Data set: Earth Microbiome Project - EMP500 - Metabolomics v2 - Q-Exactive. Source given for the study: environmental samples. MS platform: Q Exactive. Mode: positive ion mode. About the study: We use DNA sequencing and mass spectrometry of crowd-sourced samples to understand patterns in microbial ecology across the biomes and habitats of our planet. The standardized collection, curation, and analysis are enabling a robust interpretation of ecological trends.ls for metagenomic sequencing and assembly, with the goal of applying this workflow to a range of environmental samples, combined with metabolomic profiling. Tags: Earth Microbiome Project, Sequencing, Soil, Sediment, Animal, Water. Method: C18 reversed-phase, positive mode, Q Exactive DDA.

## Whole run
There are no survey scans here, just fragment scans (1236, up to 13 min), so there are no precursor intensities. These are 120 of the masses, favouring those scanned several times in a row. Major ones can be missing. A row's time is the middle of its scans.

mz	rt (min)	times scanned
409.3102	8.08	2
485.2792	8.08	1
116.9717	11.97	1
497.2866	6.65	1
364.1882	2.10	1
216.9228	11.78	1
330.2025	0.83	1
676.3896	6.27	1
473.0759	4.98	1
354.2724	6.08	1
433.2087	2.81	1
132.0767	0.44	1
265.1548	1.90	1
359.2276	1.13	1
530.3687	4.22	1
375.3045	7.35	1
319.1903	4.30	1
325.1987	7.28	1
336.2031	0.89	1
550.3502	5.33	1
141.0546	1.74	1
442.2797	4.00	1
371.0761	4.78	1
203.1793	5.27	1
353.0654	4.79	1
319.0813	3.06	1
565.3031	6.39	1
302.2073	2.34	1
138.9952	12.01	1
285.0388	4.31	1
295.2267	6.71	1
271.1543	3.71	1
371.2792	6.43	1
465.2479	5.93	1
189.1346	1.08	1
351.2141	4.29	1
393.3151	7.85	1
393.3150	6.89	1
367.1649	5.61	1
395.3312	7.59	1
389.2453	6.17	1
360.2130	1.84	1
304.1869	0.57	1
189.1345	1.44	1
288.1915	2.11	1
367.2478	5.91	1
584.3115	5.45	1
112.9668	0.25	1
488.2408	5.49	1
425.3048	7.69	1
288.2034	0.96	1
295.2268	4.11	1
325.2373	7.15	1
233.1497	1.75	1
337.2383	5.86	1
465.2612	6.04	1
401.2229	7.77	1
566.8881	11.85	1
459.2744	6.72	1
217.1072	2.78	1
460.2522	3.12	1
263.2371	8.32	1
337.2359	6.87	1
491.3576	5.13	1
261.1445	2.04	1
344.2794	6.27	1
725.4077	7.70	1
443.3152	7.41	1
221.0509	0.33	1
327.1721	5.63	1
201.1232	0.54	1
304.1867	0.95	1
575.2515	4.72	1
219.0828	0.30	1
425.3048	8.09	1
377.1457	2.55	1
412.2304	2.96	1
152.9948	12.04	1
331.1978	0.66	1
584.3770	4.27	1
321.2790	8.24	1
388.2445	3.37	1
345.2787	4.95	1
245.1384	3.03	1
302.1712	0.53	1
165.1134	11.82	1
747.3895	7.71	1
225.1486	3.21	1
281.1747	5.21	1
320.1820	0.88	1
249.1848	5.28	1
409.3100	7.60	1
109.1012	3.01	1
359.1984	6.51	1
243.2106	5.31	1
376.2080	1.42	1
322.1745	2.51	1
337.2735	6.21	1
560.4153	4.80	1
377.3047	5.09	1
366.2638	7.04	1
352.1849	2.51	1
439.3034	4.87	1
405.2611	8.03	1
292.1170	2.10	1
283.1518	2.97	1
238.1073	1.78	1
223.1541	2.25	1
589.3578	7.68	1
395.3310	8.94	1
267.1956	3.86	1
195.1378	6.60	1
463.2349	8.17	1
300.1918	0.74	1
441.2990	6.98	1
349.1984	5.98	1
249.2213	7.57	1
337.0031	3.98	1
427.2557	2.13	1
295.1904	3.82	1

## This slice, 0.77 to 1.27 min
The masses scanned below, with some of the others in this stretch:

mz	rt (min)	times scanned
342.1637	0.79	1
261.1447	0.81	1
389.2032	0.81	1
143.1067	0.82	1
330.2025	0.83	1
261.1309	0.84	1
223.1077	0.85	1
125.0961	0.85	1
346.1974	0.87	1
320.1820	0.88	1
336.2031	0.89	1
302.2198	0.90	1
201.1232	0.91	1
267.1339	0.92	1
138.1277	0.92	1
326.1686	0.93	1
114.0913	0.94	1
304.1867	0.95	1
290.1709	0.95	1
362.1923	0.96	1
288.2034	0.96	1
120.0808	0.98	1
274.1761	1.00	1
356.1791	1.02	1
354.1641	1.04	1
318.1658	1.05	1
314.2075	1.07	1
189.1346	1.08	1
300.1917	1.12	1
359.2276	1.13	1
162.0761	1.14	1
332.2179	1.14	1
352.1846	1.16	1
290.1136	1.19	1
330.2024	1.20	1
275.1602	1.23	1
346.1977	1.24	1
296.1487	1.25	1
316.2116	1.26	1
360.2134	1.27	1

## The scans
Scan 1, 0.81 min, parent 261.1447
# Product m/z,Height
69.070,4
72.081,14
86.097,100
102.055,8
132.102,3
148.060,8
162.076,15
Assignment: Level 3: C11H20N2O5 | [M+H]+ | Leu-Glu or isomer | CC(C)CC(N)C(=O)NC(CCC(=O)O)C(=O)O. Compound class: Organic acids and derivatives / Carboxylic acids and derivatives.
Peak assignments:
- 69.070 = C5H9+
- 72.081 = C4H10N+
- 86.097 = C5H12N+
- 102.055 = C4H8NO2+
- 148.060 = C5H10NO4+
- 162.076 = C6H12NO4+ (C5H9NO lost)

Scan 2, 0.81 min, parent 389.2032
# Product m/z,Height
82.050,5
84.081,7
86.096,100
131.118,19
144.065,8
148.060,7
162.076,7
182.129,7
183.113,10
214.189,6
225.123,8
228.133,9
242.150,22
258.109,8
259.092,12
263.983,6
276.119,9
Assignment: C16H29N4O7+; most likely C16H28N4O7 as [M+H]+. No structure assigned.
Peak assignments:
- 84.081 = C5H10N+
- 86.096 = C5H12N+
- 131.118 = C6H15N2O+
- 144.065 = C6H10NO3+
- 148.060 = C5H10NO4+
- 162.076 = C6H12NO4+
- 182.129 = C9H16N3O+
- 183.113 = C9H15N2O2+
- 225.123 = C11H17N2O3+
- 242.150 = C11H20N3O3+
- 258.109 = C10H16N3O5+
- 259.092 = C10H15N2O6+
- 276.119 = C10H18N3O6+
Candidates for C16H28N4O7 [M+H]+, with the chance of each:
- Ile-Gln-Glu, CCC(C)C(N)C(=O)NC(CCC(N)=O)C(=O)NC(CCC(=O)O)C(=O)O: 0.17
- Leu-Gln-Glu, CC(C)CC(N)C(=O)NC(CCC(N)=O)C(=O)NC(CCC(=O)O)C(=O)O: 0.11
- not listed: 0.72

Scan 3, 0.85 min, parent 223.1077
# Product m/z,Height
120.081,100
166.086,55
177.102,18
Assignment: Glycyl-phenylalanine, NCC(=O)NC(Cc1ccccc1)C(=O)O or a close isomer (C11H14N2O3, [M+H]+). Likely class: Carboxylic acids and derivatives.
Peak assignments:
- 120.081 = C8H10N+
- 166.086 = C9H12NO2+ (C2H3NO lost)
- 177.102 = C10H13N2O+ (CH2O2 lost)

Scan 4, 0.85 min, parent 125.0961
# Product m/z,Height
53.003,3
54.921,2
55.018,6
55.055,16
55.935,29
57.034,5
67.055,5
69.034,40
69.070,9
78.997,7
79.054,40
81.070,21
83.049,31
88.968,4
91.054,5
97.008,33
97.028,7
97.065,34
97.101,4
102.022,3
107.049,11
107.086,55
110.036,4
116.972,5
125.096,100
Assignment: The ion is C8H13O+.
Peak assignments:
- 53.003 = C3HO+ (C5H12 lost)
- 55.018 = C3H3O+ (C5H10 lost)
- 55.055 = C4H7+ (C4H6O lost)
- 57.034 = C3H5O+ (C5H8 lost)
- 67.055 = C5H7+ (C3H6O lost)
- 69.034 = C4H5O+ (C4H8 lost)
- 69.070 = C5H9+ (C3H4O lost)
- 79.054 = C6H7+ (C2H6O lost)
- 81.070 = C6H9+ (C2H4O lost)
- 83.049 = C5H7O+ (C3H6 lost)
- 91.054 = C7H7+
- 97.065 = C6H9O+ (C2H4 lost)
- 97.101 = C7H13+ (CO lost)
- 107.086 = C8H11+ (H2O lost)
- 125.096 = C8H13O+ (precursor)

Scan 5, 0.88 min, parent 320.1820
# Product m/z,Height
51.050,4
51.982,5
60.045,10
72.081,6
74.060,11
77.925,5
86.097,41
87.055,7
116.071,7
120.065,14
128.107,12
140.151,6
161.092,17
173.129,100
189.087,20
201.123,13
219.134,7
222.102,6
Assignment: C13H26N3O6+; most likely C13H25N3O6 as [M+H]+. No structure assigned. Likely class: Polypeptides.
Peak assignments:
- 60.045 = C2H6NO+
- 72.081 = C4H10N+
- 74.060 = C3H8NO+
- 86.097 = C5H12N+
- 87.055 = C3H7N2O+
- 116.071 = C5H10NO2+
- 120.065 = C4H10NO3+
- 128.107 = C7H14NO+
- 161.092 = C6H13N2O3+
- 173.129 = C8H17N2O2+
- 189.087 = C7H13N2O4+
- 201.123 = C9H17N2O3+
- 219.134 = C9H19N2O4+

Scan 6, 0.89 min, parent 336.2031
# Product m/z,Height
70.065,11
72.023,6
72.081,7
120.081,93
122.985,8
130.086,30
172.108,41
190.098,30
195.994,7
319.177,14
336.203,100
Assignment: C16H26N5O3+; most likely C16H25N5O3 as [M+H]+. No structure assigned. Likely class: Carboxylic acids and derivatives.
Peak assignments:
- 70.065 = C4H8N+
- 72.081 = C4H10N+
- 120.081 = C8H10N+
- 130.086 = C6H12NO2+
- 172.108 = C7H14N3O2+
- 190.098 = C10H12N3O+
- 319.177 = C16H23N4O3+ (NH3 lost)
- 336.203 = C16H26N5O3+ (precursor)
Candidates for C16H25N5O3 [M+H]+, with the chance of each:
- COC(=O)C(CCCNC(=N)N)NC(=O)C(N)Cc1ccccc1 (in silico): 0.12
- N=C(N)NCCCCC(NC(=O)C(N)Cc1ccccc1)C(=O)O (in silico): 0.06
- not listed: 0.82

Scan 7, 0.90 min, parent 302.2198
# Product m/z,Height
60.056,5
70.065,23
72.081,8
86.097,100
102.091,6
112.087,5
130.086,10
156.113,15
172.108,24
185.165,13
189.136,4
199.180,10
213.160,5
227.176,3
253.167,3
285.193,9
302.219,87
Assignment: C13H28N5O3+; most likely C13H27N5O3 as [M+H]+. No structure assigned. Likely class: Carboxylic acids and derivatives.
Peak assignments:
- 70.065 = C4H8N+
- 72.081 = C4H10N+
- 86.097 = C5H12N+
- 102.091 = C5H12NO+
- 112.087 = C5H10N3+
- 130.086 = C6H12NO2+
- 156.113 = C7H14N3O+
- 172.108 = C7H14N3O2+
- 185.165 = C10H21N2O+
- 199.180 = C11H23N2O+
- 213.160 = C11H21N2O2+ (C2H7N3O lost)
- 302.219 = C13H28N5O3+ (precursor)

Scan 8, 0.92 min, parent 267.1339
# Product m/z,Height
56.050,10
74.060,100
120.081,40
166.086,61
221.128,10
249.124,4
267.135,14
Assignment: [M+H]+, C13H18N2O4, CC(O)C(N)C(=O)NC(Cc1ccccc1)C(=O)O, H-Thr-Phe-OH [level 2]. Class: Organic acids and derivatives > Carboxylic acids and derivatives.
Peak assignments:
- 56.050 = C3H6N+
- 74.060 = C3H8NO+
- 120.081 = C8H10N+ phenylalanine immonium
- 166.086 = C9H12NO2+ (piece *NC(Cc1ccccc1)C(=O)O)
- 221.128 = C12H17N2O2+ (CH2O2 lost)
- 249.124 = C13H17N2O3+ (H2O lost)
- 267.135 = C13H19N2O4+ (precursor)

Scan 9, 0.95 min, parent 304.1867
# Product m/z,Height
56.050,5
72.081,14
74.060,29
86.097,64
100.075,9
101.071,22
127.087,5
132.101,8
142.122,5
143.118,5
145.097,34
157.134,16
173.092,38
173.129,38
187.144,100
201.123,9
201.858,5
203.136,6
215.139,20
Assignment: C13H26N3O5+; most likely C13H25N3O5 as [M+H]+. No structure assigned.
Peak assignments:
- 56.050 = C3H6N+
- 72.081 = C4H10N+
- 74.060 = C3H8NO+
- 86.097 = C5H12N+
- 100.075 = C5H10NO+
- 101.071 = C4H9N2O+
- 127.087 = C6H11N2O+
- 132.101 = C6H14NO2+
- 142.122 = C8H16NO+
- 143.118 = C7H15N2O+
- 145.097 = C6H13N2O2+
- 157.134 = C8H17N2O+
- 173.092 = C7H13N2O3+
- 173.129 = C8H17N2O2+
- 187.144 = C9H19N2O2+
- 201.123 = C9H17N2O3+
- 215.139 = C10H19N2O3+ (C3H7NO2 lost)
Candidates for C13H25N3O5 [M+H]+, with the chance of each:
- Thr-Ala-Ile, CCC(C)C(NC(=O)C(C)NC(=O)C(N)C(C)O)C(=O)O: 0.11
- not listed: 0.89

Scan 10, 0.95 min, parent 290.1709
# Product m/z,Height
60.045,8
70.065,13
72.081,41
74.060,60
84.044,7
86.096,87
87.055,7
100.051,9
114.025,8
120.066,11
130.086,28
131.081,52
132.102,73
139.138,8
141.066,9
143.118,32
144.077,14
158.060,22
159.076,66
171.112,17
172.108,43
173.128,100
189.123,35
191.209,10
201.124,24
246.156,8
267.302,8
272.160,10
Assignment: C12H24N3O5+; most likely C12H23N3O5 as [M+H]+. No structure assigned.
Peak assignments:
- 60.045 = C2H6NO+
- 70.065 = C4H8N+
- 72.081 = C4H10N+
- 74.060 = C3H8NO+
- 84.044 = C4H6NO+
- 86.096 = C5H12N+
- 87.055 = C3H7N2O+
- 100.051 = C3H6N3O+
- 120.066 = C4H10NO3+
- 130.086 = C6H12NO2+
- 131.081 = C5H11N2O2+
- 132.102 = C6H14NO2+
- 141.066 = C6H9N2O2+
- 143.118 = C7H15N2O+
- 144.077 = C5H10N3O2+
- 158.060 = C10H8NO+
- 159.076 = C6H11N2O3+
- 171.112 = C8H15N2O2+
- 172.108 = C7H14N3O2+
- 173.128 = C8H17N2O2+
- 189.123 = C8H17N2O3+
- 201.124 = C9H17N2O3+ (C3H7NO2 lost)
- 272.160 = C12H22N3O4+ (H2O lost)

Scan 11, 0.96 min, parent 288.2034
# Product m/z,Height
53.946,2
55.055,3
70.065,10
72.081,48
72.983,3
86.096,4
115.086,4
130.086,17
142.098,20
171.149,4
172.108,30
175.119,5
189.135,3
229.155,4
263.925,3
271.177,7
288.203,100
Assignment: C12H26N5O3+; most likely C12H25N5O3 as [M+H]+. No structure assigned. Likely class: Carboxylic acids and derivatives.
Peak assignments:
- 55.055 = C4H7+
- 70.065 = C4H8N+
- 72.081 = C4H10N+
- 86.096 = C5H12N+
- 115.086 = C5H11N2O+
- 130.086 = C6H12NO2+
- 142.098 = C6H12N3O+
- 171.149 = C9H19N2O+
- 172.108 = C7H14N3O2+
- 175.119 = C6H15N4O2+
- 189.135 = C7H17N4O2+ (C5H9NO lost)
- 229.155 = C11H21N2O3+ (CH5N3 lost)
- 271.177 = C12H23N4O3+ (NH3 lost)
- 288.203 = C12H26N5O3+ (precursor)

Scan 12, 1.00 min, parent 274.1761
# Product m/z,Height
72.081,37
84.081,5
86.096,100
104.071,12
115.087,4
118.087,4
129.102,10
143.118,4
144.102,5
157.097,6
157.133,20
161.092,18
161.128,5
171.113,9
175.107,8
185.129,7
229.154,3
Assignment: C12H24N3O4+; most likely C12H23N3O4 as [M+H]+. No structure assigned. Likely class: Polypeptides.
Peak assignments:
- 72.081 = C4H10N+
- 84.081 = C5H10N+
- 86.096 = C5H12N+
- 104.071 = C4H10NO2+
- 129.102 = C6H13N2O+
- 143.118 = C7H15N2O+
- 144.102 = C7H14NO2+
- 157.097 = C7H13N2O2+
- 157.133 = C8H17N2O+
- 161.092 = C6H13N2O3+
- 161.128 = C7H17N2O2+
- 171.113 = C8H15N2O2+
- 175.107 = C7H15N2O3+ (C5H9NO lost)
- 185.129 = C9H17N2O2+ (C3H7NO2 lost)
Candidates for C12H23N3O4 [M+H]+, with the chance of each:
- Leu-Ala-Ala, CC(C)CC(N)C(=O)NC(C)C(=O)NC(C)C(=O)O: 0.16
- Ile-Ala-Ala, CCC(C)C(N)C(=O)NC(C)C(=O)NC(C)C(=O)O: 0.15
- not listed: 0.69

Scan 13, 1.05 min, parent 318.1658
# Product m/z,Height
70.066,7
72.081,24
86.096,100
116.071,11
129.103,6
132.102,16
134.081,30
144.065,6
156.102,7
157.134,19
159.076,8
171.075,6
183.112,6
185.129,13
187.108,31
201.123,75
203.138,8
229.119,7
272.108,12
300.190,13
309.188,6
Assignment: C13H24N3O6+; most likely C13H23N3O6 as [M+H]+. No structure assigned. Likely class: Polypeptides.
Peak assignments:
- 70.066 = C4H8N+
- 72.081 = C4H10N+
- 86.096 = C5H12N+
- 116.071 = C5H10NO2+
- 129.103 = C6H13N2O+
- 132.102 = C6H14NO2+
- 134.081 = C5H12NO3+
- 144.065 = C6H10NO3+
- 156.102 = C8H14NO2+
- 157.134 = C8H17N2O+
- 159.076 = C6H11N2O3+
- 185.129 = C9H17N2O2+
- 187.108 = C8H15N2O3+
- 201.123 = C9H17N2O3+
- 203.138 = C9H19N2O3+

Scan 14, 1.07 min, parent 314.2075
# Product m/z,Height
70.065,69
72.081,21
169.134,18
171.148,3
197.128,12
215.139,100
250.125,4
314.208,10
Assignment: C15H28N3O4+; most likely C15H27N3O4 as [M+H]+. No structure assigned.
Peak assignments:
- 70.065 = C4H8N+
- 72.081 = C4H10N+
- 169.134 = C9H17N2O+
- 197.128 = C10H17N2O2+
- 215.139 = C10H19N2O3+ (C5H9NO lost)
- 314.208 = C15H28N3O4+ (precursor)
Candidates for C15H27N3O4 [M+H]+, with the chance of each:
- Val-Pro-Val, CC(C)C(N)C(=O)N1CCCC1C(=O)NC(C(=O)O)C(C)C: 0.22
- Pro-Val-Val, CC(C)C(NC(=O)C(NC(=O)C1CCCN1)C(C)C)C(=O)O: 0.08
- Val-Val-Pro, CC(C)C(N)C(=O)NC(C(=O)N1CCCC1C(=O)O)C(C)C: 0.06
- not listed: 0.64

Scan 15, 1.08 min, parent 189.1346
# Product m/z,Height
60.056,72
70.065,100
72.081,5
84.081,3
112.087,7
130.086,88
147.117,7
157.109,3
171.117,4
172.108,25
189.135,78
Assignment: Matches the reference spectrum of Arginine methyl ester. Formula C7H16N4O2, ion [M+H]+, structure COC(=O)C(N)CCCN=C(N)N.
Peak assignments:
- 70.065 = C4H8N+
- 112.087 = C5H10N3+ (C2H7NO2 lost)
- 130.086 = C6H12NO2+ (piece *CCCC(N)C(=O)OC)
- 157.109 = C6H13N4O+ (CH4O lost)
- 172.108 = C7H14N3O2+ (NH3 lost)
- 189.135 = C7H17N4O2+ (precursor)

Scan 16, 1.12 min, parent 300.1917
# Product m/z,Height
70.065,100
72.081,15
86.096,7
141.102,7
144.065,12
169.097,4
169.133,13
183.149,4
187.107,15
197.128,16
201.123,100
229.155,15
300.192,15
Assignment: C14H26N3O4+; most likely C14H25N3O4 as [M+H]+. No structure assigned.
Peak assignments:
- 70.065 = C4H8N+
- 72.081 = C4H10N+
- 86.096 = C5H12N+
- 141.102 = C7H13N2O+
- 144.065 = C6H10NO3+
- 169.097 = C8H13N2O2+
- 169.133 = C9H17N2O+
- 183.149 = C10H19N2O+
- 187.107 = C8H15N2O3+
- 197.128 = C10H17N2O2+
- 201.123 = C9H17N2O3+ (C5H9NO lost)
- 229.155 = C11H21N2O3+ (C3H5NO lost)
- 300.192 = C14H26N3O4+ (precursor)

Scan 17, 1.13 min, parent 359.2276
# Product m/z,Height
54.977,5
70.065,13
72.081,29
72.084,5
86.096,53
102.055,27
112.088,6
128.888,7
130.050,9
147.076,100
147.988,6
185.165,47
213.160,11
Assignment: C16H31N4O5+; most likely C16H30N4O5 as [M+H]+. No structure assigned. Likely class: Polypeptides.
Peak assignments:
- 70.065 = C4H8N+
- 72.081 = C4H10N+
- 86.096 = C5H12N+
- 102.055 = C4H8NO2+
- 112.088 = C5H10N3+
- 130.050 = C5H8NO3+
- 147.076 = C5H11N2O3+
- 185.165 = C10H21N2O+
- 213.160 = C11H21N2O2+
Candidates for C16H30N4O5 [M+H]+, with the chance of each:
- Leu-Val-Gln, CC(C)CC(N)C(=O)NC(C(=O)NC(CCC(N)=O)C(=O)O)C(C)C: 0.12
- Ile-Val-Gln, CCC(C)C(N)C(=O)NC(C(=O)NC(CCC(N)=O)C(=O)O)C(C)C: 0.06
- not listed: 0.82

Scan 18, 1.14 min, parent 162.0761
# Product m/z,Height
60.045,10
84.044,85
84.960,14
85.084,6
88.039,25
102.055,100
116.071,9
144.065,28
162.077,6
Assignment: The ion is C6H12NO4+. Likely class: Carboxylic acids and derivatives.
Peak assignments:
- 60.045 = C2H6NO+
- 84.044 = C4H6NO+ (C2H6O3 lost)
- 88.039 = C3H6NO2+ (C3H6O2 lost)
- 102.055 = C4H8NO2+ (C2H4O2 lost)
- 116.071 = C5H10NO2+ (CH2O2 lost)
- 144.065 = C6H10NO3+ (H2O lost)
- 162.077 = C6H12NO4+ (precursor)

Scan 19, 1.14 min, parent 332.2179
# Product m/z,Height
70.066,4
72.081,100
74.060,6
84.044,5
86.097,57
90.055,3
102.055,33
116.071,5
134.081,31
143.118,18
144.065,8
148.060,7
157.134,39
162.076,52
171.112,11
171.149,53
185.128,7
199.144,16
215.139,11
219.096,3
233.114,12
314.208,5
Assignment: C15H30N3O5+; most likely C15H29N3O5 as [M+H]+. No structure assigned.
Peak assignments:
- 72.081 = C4H10N+
- 74.060 = C3H8NO+
- 84.044 = C4H6NO+
- 86.097 = C5H12N+
- 102.055 = C4H8NO2+
- 116.071 = C5H10NO2+
- 134.081 = C5H12NO3+
- 143.118 = C7H15N2O+
- 144.065 = C6H10NO3+
- 148.060 = C5H10NO4+
- 157.134 = C8H17N2O+
- 162.076 = C6H12NO4+
- 171.112 = C8H15N2O2+
- 171.149 = C9H19N2O+
- 185.128 = C9H17N2O2+
- 199.144 = C10H19N2O2+
- 215.139 = C10H19N2O3+
- 233.114 = C9H17N2O5+ (C6H13N lost)
- 314.208 = C15H28N3O4+ (H2O lost)

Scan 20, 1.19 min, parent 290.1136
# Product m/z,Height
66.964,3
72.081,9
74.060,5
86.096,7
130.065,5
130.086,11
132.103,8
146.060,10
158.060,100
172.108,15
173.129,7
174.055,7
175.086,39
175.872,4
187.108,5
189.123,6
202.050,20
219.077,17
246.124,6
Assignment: The ion is C14H16N3O4+.
Peak assignments:
- 72.081 = C4H10N+
- 74.060 = C3H8NO+
- 130.065 = C9H8N+
- 130.086 = C6H12NO2+
- 146.060 = C9H8NO+
- 158.060 = C10H8NO+
- 174.055 = C10H8NO2+
- 175.086 = C10H11N2O+
- 202.050 = C11H8NO3+ (C3H8N2O lost)
- 219.077 = C11H11N2O3+ (C3H5NO lost)
- 246.124 = C13H16N3O2+ (CO2 lost)

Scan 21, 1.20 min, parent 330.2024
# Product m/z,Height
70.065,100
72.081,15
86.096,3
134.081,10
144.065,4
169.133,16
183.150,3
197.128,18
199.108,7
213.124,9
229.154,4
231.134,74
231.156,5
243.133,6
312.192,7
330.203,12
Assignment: C15H28N3O5+; most likely C15H27N3O5 as [M+H]+. No structure assigned.
Peak assignments:
- 70.065 = C4H8N+
- 72.081 = C4H10N+
- 134.081 = C5H12NO3+
- 169.133 = C9H17N2O+
- 197.128 = C10H17N2O2+
- 199.108 = C9H15N2O3+
- 213.124 = C10H17N2O3+
- 231.134 = C10H19N2O4+ (C5H9NO lost)
- 243.133 = C11H19N2O4+ (C4H9NO lost)
- 312.192 = C15H26N3O4+ (H2O lost)
- 330.203 = C15H28N3O5+ (precursor)

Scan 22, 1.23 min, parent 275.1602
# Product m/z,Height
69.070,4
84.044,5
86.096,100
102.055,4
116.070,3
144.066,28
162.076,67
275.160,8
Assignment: Level 3: related to the [M+H]+ ion of Leu-Glu, CC(C)CC(N)C(=O)NC(CCC(=O)O)C(=O)O, with +CH2 (+14.0157 Da). Likely C12H22N2O5, observed as [M+H]+. Probably one more CH2 (methylated form or homolog); the site is not known. The formula is firmer than the structure.
Peak assignments:
- 69.070 = C5H9+
- 84.044 = C4H6NO+
- 86.096 = C5H12N+
- 102.055 = C4H8NO2+
- 116.070 = C5H10NO2+
- 144.066 = C6H10NO3+
- 162.076 = C6H12NO4+
- 275.160 = C12H23N2O5+ (precursor)

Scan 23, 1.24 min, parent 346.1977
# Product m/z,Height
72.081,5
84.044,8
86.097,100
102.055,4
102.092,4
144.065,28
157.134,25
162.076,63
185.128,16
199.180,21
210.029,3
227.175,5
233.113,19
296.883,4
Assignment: C15H28N3O6+; most likely C15H27N3O6 as [M+H]+. No structure assigned.
Peak assignments:
- 72.081 = C4H10N+
- 84.044 = C4H6NO+
- 86.097 = C5H12N+
- 102.055 = C4H8NO2+
- 102.092 = C5H12NO+
- 144.065 = C6H10NO3+
- 157.134 = C8H17N2O+
- 162.076 = C6H12NO4+
- 185.128 = C9H17N2O2+
- 199.180 = C11H23N2O+
- 227.175 = C12H23N2O2+
- 233.113 = C9H17N2O5+

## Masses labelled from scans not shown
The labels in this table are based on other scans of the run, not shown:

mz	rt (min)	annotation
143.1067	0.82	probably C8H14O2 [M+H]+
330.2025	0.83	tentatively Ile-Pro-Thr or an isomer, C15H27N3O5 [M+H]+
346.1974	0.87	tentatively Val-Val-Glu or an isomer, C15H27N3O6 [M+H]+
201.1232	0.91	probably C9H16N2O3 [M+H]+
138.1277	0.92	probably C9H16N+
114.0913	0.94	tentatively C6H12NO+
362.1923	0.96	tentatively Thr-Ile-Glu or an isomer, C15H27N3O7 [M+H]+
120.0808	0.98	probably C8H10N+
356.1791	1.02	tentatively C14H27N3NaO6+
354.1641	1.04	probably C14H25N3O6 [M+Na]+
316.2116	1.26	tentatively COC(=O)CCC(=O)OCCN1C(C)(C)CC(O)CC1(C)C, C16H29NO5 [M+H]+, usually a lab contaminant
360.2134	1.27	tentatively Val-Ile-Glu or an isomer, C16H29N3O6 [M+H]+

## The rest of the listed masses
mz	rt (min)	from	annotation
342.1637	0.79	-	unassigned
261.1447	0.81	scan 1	tentatively Leu-Glu or an isomer, C11H20N2O5 [M+H]+
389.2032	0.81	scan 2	probably C16H28N4O7 [M+H]+
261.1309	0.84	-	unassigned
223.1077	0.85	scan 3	Glycyl-phenylalanine or an isomer, C11H14N2O3 [M+H]+
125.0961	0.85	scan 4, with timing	probably [M+H-H2O]+ of the molecule that gives 143.1067 (C8H14O2)
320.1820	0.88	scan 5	probably C13H25N3O6 [M+H]+
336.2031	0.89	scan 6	probably C16H25N5O3 [M+H]+
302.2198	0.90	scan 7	probably C13H27N5O3 [M+H]+
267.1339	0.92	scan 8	putatively H-Thr-Phe-OH, C13H18N2O4 [M+H]+
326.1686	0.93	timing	probably [M+Na]+ of the molecule that gives 304.1867 (C13H25N3O5)
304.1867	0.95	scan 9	probably C13H25N3O5 [M+H]+
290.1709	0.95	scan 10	probably C12H23N3O5 [M+H]+
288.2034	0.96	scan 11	probably C12H25N5O3 [M+H]+
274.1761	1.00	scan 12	probably C12H23N3O4 [M+H]+
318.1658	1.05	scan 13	probably C13H23N3O6 [M+H]+
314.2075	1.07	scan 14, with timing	probably [M+H-H2O]+ of the molecule that gives 332.2179 (C15H29N3O5)
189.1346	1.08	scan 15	putatively Arginine methyl ester, C7H16N4O2 [M+H]+
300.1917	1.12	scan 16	probably C14H25N3O4 [M+H]+
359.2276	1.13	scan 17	probably C16H30N4O5 [M+H]+
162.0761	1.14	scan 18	C6H12NO4+
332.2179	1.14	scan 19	probably C15H29N3O5 [M+H]+
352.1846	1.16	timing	probably [M+Na]+ of the molecule that gives 330.2024 (C15H27N3O5)
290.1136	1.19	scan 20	C14H16N3O4+
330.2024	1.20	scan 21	probably C15H27N3O5 [M+H]+
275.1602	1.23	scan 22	probably C12H22N2O5 [M+H]+
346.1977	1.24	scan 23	probably C15H27N3O6 [M+H]+
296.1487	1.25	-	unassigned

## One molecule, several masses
- At 0.82 min, 2 masses probably come from one molecule, C8H14O2: 143.1067 [M+H]+ and 125.0961 [M+H-H2O]+.
- At 0.95 min, 2 masses probably come from one molecule, C13H25N3O5: 304.1867 [M+H]+ and 326.1686 [M+Na]+.
- At 1.14 min, 2 masses probably come from one molecule, C15H29N3O5: 332.2179 [M+H]+ and 314.2075 [M+H-H2O]+.
- At 1.20 min, 2 masses probably come from one molecule, C15H27N3O5: 330.2024 [M+H]+ and 352.1846 [M+Na]+.